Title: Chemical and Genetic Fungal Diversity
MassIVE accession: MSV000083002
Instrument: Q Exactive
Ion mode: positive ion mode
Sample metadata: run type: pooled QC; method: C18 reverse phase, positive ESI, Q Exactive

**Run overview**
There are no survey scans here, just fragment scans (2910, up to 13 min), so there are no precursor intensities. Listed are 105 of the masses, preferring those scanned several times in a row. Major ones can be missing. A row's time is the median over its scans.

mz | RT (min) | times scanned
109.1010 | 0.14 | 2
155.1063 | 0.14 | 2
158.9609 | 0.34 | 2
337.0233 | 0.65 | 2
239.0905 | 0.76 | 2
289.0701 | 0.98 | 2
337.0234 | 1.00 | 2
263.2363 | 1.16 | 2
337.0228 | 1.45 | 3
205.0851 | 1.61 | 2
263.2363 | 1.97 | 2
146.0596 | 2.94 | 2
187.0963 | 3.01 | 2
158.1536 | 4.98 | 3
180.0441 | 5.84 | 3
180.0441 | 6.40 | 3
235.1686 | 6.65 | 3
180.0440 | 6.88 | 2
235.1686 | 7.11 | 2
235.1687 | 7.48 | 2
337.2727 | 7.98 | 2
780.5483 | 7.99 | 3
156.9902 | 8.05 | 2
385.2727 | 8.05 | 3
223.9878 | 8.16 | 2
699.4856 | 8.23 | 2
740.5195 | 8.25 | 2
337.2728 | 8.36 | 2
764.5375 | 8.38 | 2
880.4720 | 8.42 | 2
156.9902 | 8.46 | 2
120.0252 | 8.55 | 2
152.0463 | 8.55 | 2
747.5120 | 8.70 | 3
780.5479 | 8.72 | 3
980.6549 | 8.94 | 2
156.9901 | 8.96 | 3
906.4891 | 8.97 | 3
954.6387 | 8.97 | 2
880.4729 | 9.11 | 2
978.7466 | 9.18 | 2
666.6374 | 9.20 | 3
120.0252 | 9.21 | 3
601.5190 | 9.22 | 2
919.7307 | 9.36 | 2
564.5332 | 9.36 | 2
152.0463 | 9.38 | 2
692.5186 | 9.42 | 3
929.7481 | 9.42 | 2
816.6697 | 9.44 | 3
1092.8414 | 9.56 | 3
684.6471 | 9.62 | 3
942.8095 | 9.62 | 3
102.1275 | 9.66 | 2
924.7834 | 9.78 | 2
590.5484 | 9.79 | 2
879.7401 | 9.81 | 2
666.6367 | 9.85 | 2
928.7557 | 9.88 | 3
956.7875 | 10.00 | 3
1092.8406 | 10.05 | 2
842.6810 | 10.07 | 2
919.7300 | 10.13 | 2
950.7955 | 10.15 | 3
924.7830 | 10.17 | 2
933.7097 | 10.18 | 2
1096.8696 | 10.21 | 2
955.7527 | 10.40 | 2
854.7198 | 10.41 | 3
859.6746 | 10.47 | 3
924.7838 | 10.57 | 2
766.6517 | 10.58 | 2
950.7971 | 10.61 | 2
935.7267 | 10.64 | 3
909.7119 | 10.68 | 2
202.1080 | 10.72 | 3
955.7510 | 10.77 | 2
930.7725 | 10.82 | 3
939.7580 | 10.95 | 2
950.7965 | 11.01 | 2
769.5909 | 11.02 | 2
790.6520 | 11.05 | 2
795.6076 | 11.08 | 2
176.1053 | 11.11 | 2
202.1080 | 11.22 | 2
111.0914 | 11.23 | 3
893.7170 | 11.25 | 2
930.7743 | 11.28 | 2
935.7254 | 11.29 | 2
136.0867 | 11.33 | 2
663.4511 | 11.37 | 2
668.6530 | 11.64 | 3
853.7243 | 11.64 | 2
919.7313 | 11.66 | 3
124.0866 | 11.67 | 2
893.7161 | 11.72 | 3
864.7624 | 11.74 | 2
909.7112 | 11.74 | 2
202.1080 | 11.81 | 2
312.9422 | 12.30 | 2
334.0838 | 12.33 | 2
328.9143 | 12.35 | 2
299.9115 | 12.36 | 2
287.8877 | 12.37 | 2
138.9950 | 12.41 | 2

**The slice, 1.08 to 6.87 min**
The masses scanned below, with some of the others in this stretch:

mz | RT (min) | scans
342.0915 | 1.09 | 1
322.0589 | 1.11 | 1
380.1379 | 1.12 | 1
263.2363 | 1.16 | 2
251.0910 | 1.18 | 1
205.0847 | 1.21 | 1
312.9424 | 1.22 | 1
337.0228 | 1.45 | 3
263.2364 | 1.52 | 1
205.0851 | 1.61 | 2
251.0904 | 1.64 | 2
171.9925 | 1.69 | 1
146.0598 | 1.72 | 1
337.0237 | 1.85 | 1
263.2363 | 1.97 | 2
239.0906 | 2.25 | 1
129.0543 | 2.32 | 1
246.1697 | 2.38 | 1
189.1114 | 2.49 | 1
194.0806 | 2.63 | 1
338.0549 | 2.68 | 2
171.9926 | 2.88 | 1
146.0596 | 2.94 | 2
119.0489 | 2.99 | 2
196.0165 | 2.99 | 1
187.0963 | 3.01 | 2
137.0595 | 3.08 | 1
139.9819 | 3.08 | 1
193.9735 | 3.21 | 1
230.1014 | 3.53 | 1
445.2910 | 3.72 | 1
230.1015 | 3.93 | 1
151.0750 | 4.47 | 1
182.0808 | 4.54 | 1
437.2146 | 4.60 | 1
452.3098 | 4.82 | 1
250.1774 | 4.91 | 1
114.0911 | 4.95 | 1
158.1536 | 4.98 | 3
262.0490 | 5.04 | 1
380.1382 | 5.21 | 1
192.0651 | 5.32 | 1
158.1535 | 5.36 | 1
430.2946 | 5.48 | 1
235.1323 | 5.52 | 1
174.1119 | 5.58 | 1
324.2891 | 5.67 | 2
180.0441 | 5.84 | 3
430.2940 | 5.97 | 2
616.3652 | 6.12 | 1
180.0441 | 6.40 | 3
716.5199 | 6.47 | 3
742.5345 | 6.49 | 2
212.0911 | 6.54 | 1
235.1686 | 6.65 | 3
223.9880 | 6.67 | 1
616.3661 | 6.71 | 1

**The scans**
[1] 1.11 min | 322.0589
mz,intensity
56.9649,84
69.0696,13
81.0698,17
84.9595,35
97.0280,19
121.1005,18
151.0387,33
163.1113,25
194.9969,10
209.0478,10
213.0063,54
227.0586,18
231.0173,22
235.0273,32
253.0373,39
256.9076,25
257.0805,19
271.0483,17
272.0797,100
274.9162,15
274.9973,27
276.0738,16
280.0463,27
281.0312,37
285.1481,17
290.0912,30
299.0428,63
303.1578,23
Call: Reads as calcium adduct ion (CaC13H16NO6+).

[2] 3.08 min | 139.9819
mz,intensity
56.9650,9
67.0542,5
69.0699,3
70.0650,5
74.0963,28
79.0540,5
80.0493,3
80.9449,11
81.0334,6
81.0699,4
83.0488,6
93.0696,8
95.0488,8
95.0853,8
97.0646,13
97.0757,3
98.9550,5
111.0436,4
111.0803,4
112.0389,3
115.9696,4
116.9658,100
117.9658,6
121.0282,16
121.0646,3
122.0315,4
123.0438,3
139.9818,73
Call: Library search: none. No confident formula.

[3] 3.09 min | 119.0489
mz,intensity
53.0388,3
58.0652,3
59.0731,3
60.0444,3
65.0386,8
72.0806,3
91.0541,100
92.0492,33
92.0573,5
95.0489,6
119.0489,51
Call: Composition C8H7O+; not identified further.
Peak assignments: 119.0489 = C8H7O+ precursor; 91.0541 = C7H7+ (CO lost); 65.0386 = C5H5+ (C3H2O lost)

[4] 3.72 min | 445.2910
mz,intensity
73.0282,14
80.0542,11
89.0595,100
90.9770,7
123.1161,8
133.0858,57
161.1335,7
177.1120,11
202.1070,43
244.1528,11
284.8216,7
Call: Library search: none. No confident formula. Small ions: 133.0858 C6H13O3+, 123.1161 C9H15+, 89.0595 C4H9O2+, 73.0282 C3H5O2+.

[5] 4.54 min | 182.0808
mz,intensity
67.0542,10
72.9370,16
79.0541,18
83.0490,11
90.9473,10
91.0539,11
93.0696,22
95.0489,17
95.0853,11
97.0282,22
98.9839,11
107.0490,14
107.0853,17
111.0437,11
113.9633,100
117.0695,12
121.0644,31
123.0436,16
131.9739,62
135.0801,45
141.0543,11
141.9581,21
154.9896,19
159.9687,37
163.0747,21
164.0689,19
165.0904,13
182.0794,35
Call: Tentative composition C9H12NO3+.

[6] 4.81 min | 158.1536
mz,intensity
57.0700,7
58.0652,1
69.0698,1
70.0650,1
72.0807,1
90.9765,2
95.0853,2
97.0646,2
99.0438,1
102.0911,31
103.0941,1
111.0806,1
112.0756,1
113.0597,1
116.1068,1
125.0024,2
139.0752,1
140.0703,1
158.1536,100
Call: Likely formula C9H19NO ([M+H]+, ion C9H20NO+).
Peak assignments: 158.1536 = C9H20NO+ precursor; 116.1068 = C6H14NO+ (C3H6 lost); 102.0911 = C5H12NO+ (C4H8 lost); 95.0853 = C7H11+; 72.0807 = C4H10N+ (C5H10O lost); 57.0700 = C4H9+

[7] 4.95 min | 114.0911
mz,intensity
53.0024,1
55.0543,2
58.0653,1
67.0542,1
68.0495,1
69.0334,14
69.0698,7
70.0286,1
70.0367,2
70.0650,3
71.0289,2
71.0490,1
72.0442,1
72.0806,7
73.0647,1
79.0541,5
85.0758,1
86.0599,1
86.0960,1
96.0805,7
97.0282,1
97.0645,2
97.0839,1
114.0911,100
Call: Composition C6H12NO+; not identified further.
Peak assignments: 114.0911 = C6H12NO+ precursor; 97.0645 = C6H9O+ (NH3 lost); 96.0805 = C6H10N+ (H2O lost); 86.0960 = C5H12N+ (CO lost); 86.0599 = C4H8NO+ (C2H4 lost); 79.0541 = C6H7+ (H2O + NH3 lost); 73.0647 = C4H9O+ (C2H3N lost); 72.0806 = C4H10N+ (C2H2O lost); 70.0650 = C4H8N+ (C2H4O lost); 69.0698 = C5H9+ (CH3NO lost); 69.0334 = C4H5O+ (C2H7N lost); 68.0495 = C4H6N+ (C2H6O lost); 67.0542 = C5H7+ (CH5NO lost); 55.0543 = C4H7+ (C2H5NO lost); 53.0024 = C3HO+

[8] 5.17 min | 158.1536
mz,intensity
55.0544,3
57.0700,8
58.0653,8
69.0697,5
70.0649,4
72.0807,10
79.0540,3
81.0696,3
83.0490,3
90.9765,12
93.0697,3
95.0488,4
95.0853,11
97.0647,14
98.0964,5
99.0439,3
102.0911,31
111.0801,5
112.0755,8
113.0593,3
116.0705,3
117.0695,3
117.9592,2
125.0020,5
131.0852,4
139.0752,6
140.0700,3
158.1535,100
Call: Likely formula C9H19NO ([M+H]+, ion C9H20NO+).
Peak assignments: 158.1535 = C9H20NO+ precursor; 102.0911 = C5H12NO+ (C4H8 lost); 98.0964 = C6H12N+ (C3H8O lost); 95.0853 = C7H11+; 83.0490 = C5H7O+; 81.0696 = C6H9+; 79.0540 = C6H7+; 72.0807 = C4H10N+ (C5H10O lost); 70.0649 = C4H8N+ (C5H12O lost); 69.0697 = C5H9+ (C4H11NO lost); 58.0653 = C3H8N+; 57.0700 = C4H9+; 55.0544 = C4H7+

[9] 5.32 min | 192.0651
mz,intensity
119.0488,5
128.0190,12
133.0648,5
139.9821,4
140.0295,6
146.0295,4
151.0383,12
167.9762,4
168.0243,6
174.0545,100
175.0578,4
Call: Composition C10H10NO3+; not identified further.
Peak assignments: 174.0545 = C10H8NO2+ (H2O lost); 151.0383 = C8H7O3+ (C2H3N lost); 133.0648 = C9H9O+ (CHNO2 lost); 119.0488 = C8H7O+ (C2H3NO2 lost)

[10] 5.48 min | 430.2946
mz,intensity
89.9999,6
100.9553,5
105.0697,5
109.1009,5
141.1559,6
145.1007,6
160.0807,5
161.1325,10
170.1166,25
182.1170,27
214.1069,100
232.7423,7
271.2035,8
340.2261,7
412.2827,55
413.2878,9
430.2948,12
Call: C26H39NO4, [M+H]+: CCC(C)c1c(O)c(C(=O)C2C3C(C)CC(C)CC3C=CC2C2(C)OC2C)c(O)n1C or an isomer (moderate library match).
Peak assignments: 430.2948 = C26H40NO4+ precursor; 412.2827 = C26H38NO3+ (H2O lost); 340.2261 = C22H30NO2+ (C4H10O2 lost); 214.1069 = C10H16NO4+; 182.1170 = C10H16NO2+; 170.1166 = C9H16NO2+; 161.1325 = C12H17+; 145.1007 = C11H13+; 109.1009 = C8H13+; 105.0697 = C8H9+

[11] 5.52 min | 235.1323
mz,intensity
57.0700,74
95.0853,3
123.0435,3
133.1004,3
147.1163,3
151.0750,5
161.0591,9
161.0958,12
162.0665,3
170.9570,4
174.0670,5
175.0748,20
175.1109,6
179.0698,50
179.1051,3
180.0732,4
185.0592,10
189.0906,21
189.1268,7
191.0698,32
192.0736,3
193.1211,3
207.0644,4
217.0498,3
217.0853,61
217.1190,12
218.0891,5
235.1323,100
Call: Composition C14H19O3+; not identified further.
Structure candidates for C14H18O3 [M+H]+, most likely first: Stiripentol, CC(C)(C)C(O)C=Cc1ccc2c(c1)OCO2, p=15%; other, p=85%
Peak assignments: 235.1323 = C14H19O3+ precursor; 193.1211 = C12H17O2+ (C2H2O lost); 191.0698 = C11H11O3+ (C3H8 lost); 189.1268 = C13H17O+ (CH2O2 lost); 189.0906 = C12H13O2+ (C2H6O lost); 179.0698 = C10H11O3+ (C4H8 lost); 175.1109 = C12H15O+ (C2H4O2 lost); 175.0748 = C11H11O2+ (C3H8O lost); 161.0958 = C11H13O+ (C3H6O2 lost); 161.0591 = C10H9O2+ (C4H10O lost); 151.0750 = C9H11O2+ (C5H8O lost); 133.1004 = C10H13+; 57.0700 = C4H9+

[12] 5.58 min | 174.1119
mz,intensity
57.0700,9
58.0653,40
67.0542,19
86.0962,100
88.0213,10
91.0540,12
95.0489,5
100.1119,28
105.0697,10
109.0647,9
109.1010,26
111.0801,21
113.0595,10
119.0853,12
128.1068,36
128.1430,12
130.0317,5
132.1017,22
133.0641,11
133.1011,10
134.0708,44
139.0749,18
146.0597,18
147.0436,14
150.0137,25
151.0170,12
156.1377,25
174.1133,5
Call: Likely formula C8H15NO3 ([M+H]+, ion C8H16NO3+).
Structure candidates for C8H15NO3 [M+H]+, most likely first: N-acetyl-l-leucine, CC(=O)NC(CC(C)C)C(=O)O, p=18%; N-Acetyl-allo-isoleucine, CCC(C)C(NC(C)=O)C(=O)O, p=4%; other, p=78%
Peak assignments: 174.1133 = C8H16NO3+ precursor; 139.0749 = C8H11O2+ (H2O + NH3 lost); 132.1017 = C6H14NO2+ (C2H2O lost); 128.1068 = C7H14NO+ (CH2O2 lost); 113.0595 = C6H9O2+ (C2H7NO lost); 111.0801 = C7H11O+ (CH5NO2 lost); 109.0647 = C7H9O+; 100.1119 = C6H14N+ (C2H2O3 lost); 95.0489 = C6H7O+; 91.0540 = C7H7+; 86.0962 = C5H12N+ (C3H4O3 lost); 67.0542 = C5H7+; 58.0653 = C3H8N+; 57.0700 = C4H9+

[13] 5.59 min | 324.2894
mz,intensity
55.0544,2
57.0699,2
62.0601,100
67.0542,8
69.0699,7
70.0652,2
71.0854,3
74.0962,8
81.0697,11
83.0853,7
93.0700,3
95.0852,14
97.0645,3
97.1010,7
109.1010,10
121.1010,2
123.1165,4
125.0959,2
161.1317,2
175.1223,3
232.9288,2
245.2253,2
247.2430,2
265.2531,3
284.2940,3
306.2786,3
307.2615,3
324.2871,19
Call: [M+H]+ of NAE 18:2, C20H37NO2.
Peak assignments: 324.2871 = C20H38NO2+ precursor; 109.1010 = C8H13+; 97.1010 = C7H13+; 95.0852 = C7H11+; 83.0853 = C6H11+; 81.0697 = C6H9+; 74.0962 = C4H12N+; 69.0699 = C5H9+; 67.0542 = C5H7+; 62.0601 = C2H8NO+

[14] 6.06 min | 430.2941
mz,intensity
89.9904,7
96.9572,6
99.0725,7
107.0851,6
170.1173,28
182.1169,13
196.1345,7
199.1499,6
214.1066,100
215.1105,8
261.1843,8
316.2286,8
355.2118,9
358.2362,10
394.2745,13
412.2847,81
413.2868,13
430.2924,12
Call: Level 3: C26H39NO4 | [M+H]+ | CCC(C)c1c(O)c(C(=O)C2C3C(C)CC(C)CC3C=CC2C2(C)OC2C)c(O)n1C or isomer.
Peak assignments: 430.2924 = C26H40NO4+ precursor; 412.2847 = C26H38NO3+ (H2O lost); 394.2745 = C26H36NO2+ (2 H2O lost); 358.2362 = C22H32NO3+ (C4H8O lost); 261.1843 = C17H25O2+; 214.1066 = C10H16NO4+; 182.1169 = C10H16NO2+; 170.1173 = C9H16NO2+; 107.0851 = C8H11+

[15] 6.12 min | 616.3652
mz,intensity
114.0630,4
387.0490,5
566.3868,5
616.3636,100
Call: Tentative composition C30H51N5NaO7+. A better scan would help confirm this.

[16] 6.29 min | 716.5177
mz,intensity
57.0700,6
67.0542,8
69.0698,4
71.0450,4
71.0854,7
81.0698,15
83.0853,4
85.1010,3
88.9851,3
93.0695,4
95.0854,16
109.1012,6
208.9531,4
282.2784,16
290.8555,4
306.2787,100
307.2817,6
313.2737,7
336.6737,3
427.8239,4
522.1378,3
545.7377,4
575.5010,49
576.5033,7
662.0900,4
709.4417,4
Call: phosphatidylethanolamine; PE 34:2; C39H74NO8P; [M+H]+.
Peak assignments: 575.5010 = C37H67O4+; 313.2737 = C19H37O3+; 306.2787 = C20H36NO+; 282.2784 = C18H36NO+; 109.1012 = C8H13+; 95.0854 = C7H11+; 81.0698 = C6H9+; 71.0854 = C5H11+; 67.0542 = C5H7+; 57.0700 = C4H9+

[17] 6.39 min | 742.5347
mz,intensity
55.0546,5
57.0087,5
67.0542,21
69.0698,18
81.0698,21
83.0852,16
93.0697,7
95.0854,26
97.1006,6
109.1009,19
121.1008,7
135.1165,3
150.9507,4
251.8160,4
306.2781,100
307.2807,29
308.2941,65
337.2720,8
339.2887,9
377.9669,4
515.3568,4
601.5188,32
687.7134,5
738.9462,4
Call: [M+H]+ of PE 36:3, C41H76NO8P (rule-based lipid annotation).
Peak assignments: 601.5188 = C39H69O4+; 339.2887 = C21H39O3+; 337.2720 = C21H37O3+; 308.2941 = C20H38NO+; 306.2781 = C20H36NO+; 121.1008 = C9H13+; 109.1009 = C8H13+; 97.1006 = C7H13+; 95.0854 = C7H11+; 93.0697 = C7H9+; 83.0852 = C6H11+; 81.0698 = C6H9+; 69.0698 = C5H9+; 67.0542 = C5H7+; 55.0546 = C4H7+

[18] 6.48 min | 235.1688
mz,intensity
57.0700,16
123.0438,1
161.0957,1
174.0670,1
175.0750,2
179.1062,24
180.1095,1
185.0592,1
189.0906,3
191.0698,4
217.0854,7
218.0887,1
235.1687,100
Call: Likely formula C15H22O2 ([M+H]+, ion C15H23O2+).
Structure candidates for C15H22O2 [M+H]+, most likely first: 3,5-Ditert-butyl-4-hydroxybenzaldehyde, CC(C)(C)c1cc(C=O)cc(C(C)(C)C)c1O, p=38%; 3,5-Di-tert-butylsalicylaldehyde, CC(C)(C)c1cc(C=O)c(O)c(C(C)(C)C)c1, p=19%; 3,5-Di-tert-butylbenzoic acid, CC(C)(C)c1cc(C(=O)O)cc(C(C)(C)C)c1, p=4%; other, p=39%
Peak assignments: 235.1687 = C15H23O2+ precursor; 179.1062 = C11H15O2+ (C4H8 lost); 161.0957 = C11H13O+ (C4H10O lost); 123.0438 = C7H7O2+; 57.0700 = C4H9+

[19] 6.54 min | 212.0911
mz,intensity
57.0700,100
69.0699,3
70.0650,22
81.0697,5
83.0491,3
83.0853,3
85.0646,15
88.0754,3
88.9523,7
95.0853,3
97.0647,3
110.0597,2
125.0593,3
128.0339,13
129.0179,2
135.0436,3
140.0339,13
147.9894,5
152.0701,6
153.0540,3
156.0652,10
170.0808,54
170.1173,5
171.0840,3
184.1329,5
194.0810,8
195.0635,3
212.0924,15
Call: Composition C10H14NO4+; not identified further.
Peak assignments: 212.0924 = C10H14NO4+ precursor; 194.0810 = C10H12NO3+ (H2O lost); 170.0808 = C8H12NO3+ (C2H2O lost); 156.0652 = C7H10NO3+ (C3H4O lost); 152.0701 = C8H10NO2+ (C2H4O2 lost); 140.0339 = C6H6NO3+ (C4H8O lost); 128.0339 = C5H6NO3+ (C5H8O lost); 85.0646 = C5H9O+; 81.0697 = C6H9+; 70.0650 = C4H8N+; 57.0700 = C4H9+

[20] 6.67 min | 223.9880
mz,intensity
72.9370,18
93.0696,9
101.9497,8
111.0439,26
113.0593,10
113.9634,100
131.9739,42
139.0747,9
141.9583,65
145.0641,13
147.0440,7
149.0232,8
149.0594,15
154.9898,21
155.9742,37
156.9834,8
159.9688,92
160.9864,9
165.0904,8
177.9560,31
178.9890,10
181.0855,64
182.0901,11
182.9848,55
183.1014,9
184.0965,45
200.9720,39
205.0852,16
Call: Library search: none. No confident formula.

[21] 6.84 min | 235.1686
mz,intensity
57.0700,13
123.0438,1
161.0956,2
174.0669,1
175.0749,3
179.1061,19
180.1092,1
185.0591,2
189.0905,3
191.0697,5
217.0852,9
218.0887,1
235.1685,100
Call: Likely formula C15H22O2 ([M+H]+, ion C15H23O2+).
Structure candidates for C15H22O2 [M+H]+, most likely first: 3,5-Ditert-butyl-4-hydroxybenzaldehyde, CC(C)(C)c1cc(C=O)cc(C(C)(C)C)c1O, p=38%; 3,5-Di-tert-butylsalicylaldehyde, CC(C)(C)c1cc(C=O)c(O)c(C(C)(C)C)c1, p=19%; 3,5-Di-tert-butylbenzoic acid, CC(C)(C)c1cc(C(=O)O)cc(C(C)(C)C)c1, p=4%; other, p=39%
Peak assignments: 235.1685 = C15H23O2+ precursor; 179.1061 = C11H15O2+ (C4H8 lost); 161.0956 = C11H13O+ (C4H10O lost); 123.0438 = C7H7O2+; 57.0700 = C4H9+

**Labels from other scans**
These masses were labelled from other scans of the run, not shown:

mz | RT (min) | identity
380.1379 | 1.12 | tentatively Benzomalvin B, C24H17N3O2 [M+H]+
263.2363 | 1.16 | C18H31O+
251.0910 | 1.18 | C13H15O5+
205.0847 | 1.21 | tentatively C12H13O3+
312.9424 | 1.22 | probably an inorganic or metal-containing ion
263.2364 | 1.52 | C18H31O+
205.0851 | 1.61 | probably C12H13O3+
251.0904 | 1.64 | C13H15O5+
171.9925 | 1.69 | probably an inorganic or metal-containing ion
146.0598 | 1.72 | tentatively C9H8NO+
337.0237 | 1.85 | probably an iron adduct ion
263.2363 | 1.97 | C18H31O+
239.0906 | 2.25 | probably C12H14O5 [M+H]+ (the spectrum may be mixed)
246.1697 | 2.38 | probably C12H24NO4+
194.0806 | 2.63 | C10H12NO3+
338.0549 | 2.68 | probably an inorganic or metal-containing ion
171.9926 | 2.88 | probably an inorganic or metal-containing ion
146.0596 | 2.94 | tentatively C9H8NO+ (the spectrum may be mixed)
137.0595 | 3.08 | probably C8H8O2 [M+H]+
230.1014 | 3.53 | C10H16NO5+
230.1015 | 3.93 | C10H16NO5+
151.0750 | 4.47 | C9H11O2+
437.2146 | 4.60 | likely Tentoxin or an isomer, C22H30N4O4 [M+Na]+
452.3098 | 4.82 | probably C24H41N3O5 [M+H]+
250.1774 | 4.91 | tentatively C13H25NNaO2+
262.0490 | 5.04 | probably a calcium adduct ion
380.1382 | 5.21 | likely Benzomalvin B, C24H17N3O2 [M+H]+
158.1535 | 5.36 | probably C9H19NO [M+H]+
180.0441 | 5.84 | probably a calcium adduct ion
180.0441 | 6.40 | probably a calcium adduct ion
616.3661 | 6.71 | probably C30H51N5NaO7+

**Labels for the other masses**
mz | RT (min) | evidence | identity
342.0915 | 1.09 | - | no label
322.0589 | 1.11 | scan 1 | probably a calcium adduct ion
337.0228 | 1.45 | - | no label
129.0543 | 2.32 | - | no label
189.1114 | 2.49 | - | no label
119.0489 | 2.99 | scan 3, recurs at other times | C8H7O+ (perhaps background, or a peak's tail)
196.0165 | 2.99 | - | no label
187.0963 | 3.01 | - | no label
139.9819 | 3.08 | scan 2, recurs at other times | no label (perhaps background, or a peak's tail)
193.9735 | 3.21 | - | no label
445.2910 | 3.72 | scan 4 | no label
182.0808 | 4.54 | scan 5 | tentatively C9H12NO3+
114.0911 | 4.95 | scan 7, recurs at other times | C6H12NO+ (perhaps background, or a peak's tail)
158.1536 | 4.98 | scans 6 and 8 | probably C9H19NO [M+H]+
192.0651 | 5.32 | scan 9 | C10H10NO3+
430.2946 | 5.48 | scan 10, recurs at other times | tentatively CCC(C)c1c(O)c(C(=O)C2C3C(C)CC(C)CC3C=CC2C2(C)OC2C)c(O)n1C or an isomer, C26H39NO4 [M+H]+ (perhaps background, or a peak's tail)
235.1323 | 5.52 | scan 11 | C14H19O3+
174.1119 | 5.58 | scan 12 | probably C8H15NO3 [M+H]+
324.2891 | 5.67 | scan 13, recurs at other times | NAE 18:2, C20H37NO2 [M+H]+ (perhaps background, or a peak's tail)
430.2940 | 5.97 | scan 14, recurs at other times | tentatively CCC(C)c1c(O)c(C(=O)C2C3C(C)CC(C)CC3C=CC2C2(C)OC2C)c(O)n1C or an isomer, C26H39NO4 [M+H]+ (perhaps background, or a peak's tail)
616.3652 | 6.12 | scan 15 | tentatively C30H51N5NaO7+
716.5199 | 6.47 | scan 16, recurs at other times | PE 34:2, C39H74NO8P [M+H]+ (perhaps background, or a peak's tail)
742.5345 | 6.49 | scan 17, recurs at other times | PE 36:3, C41H76NO8P [M+H]+ (perhaps background, or a peak's tail)
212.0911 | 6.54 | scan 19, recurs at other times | C10H14NO4+ (perhaps background, or a peak's tail)
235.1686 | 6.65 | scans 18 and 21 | probably C15H22O2 [M+H]+
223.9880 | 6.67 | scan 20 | no label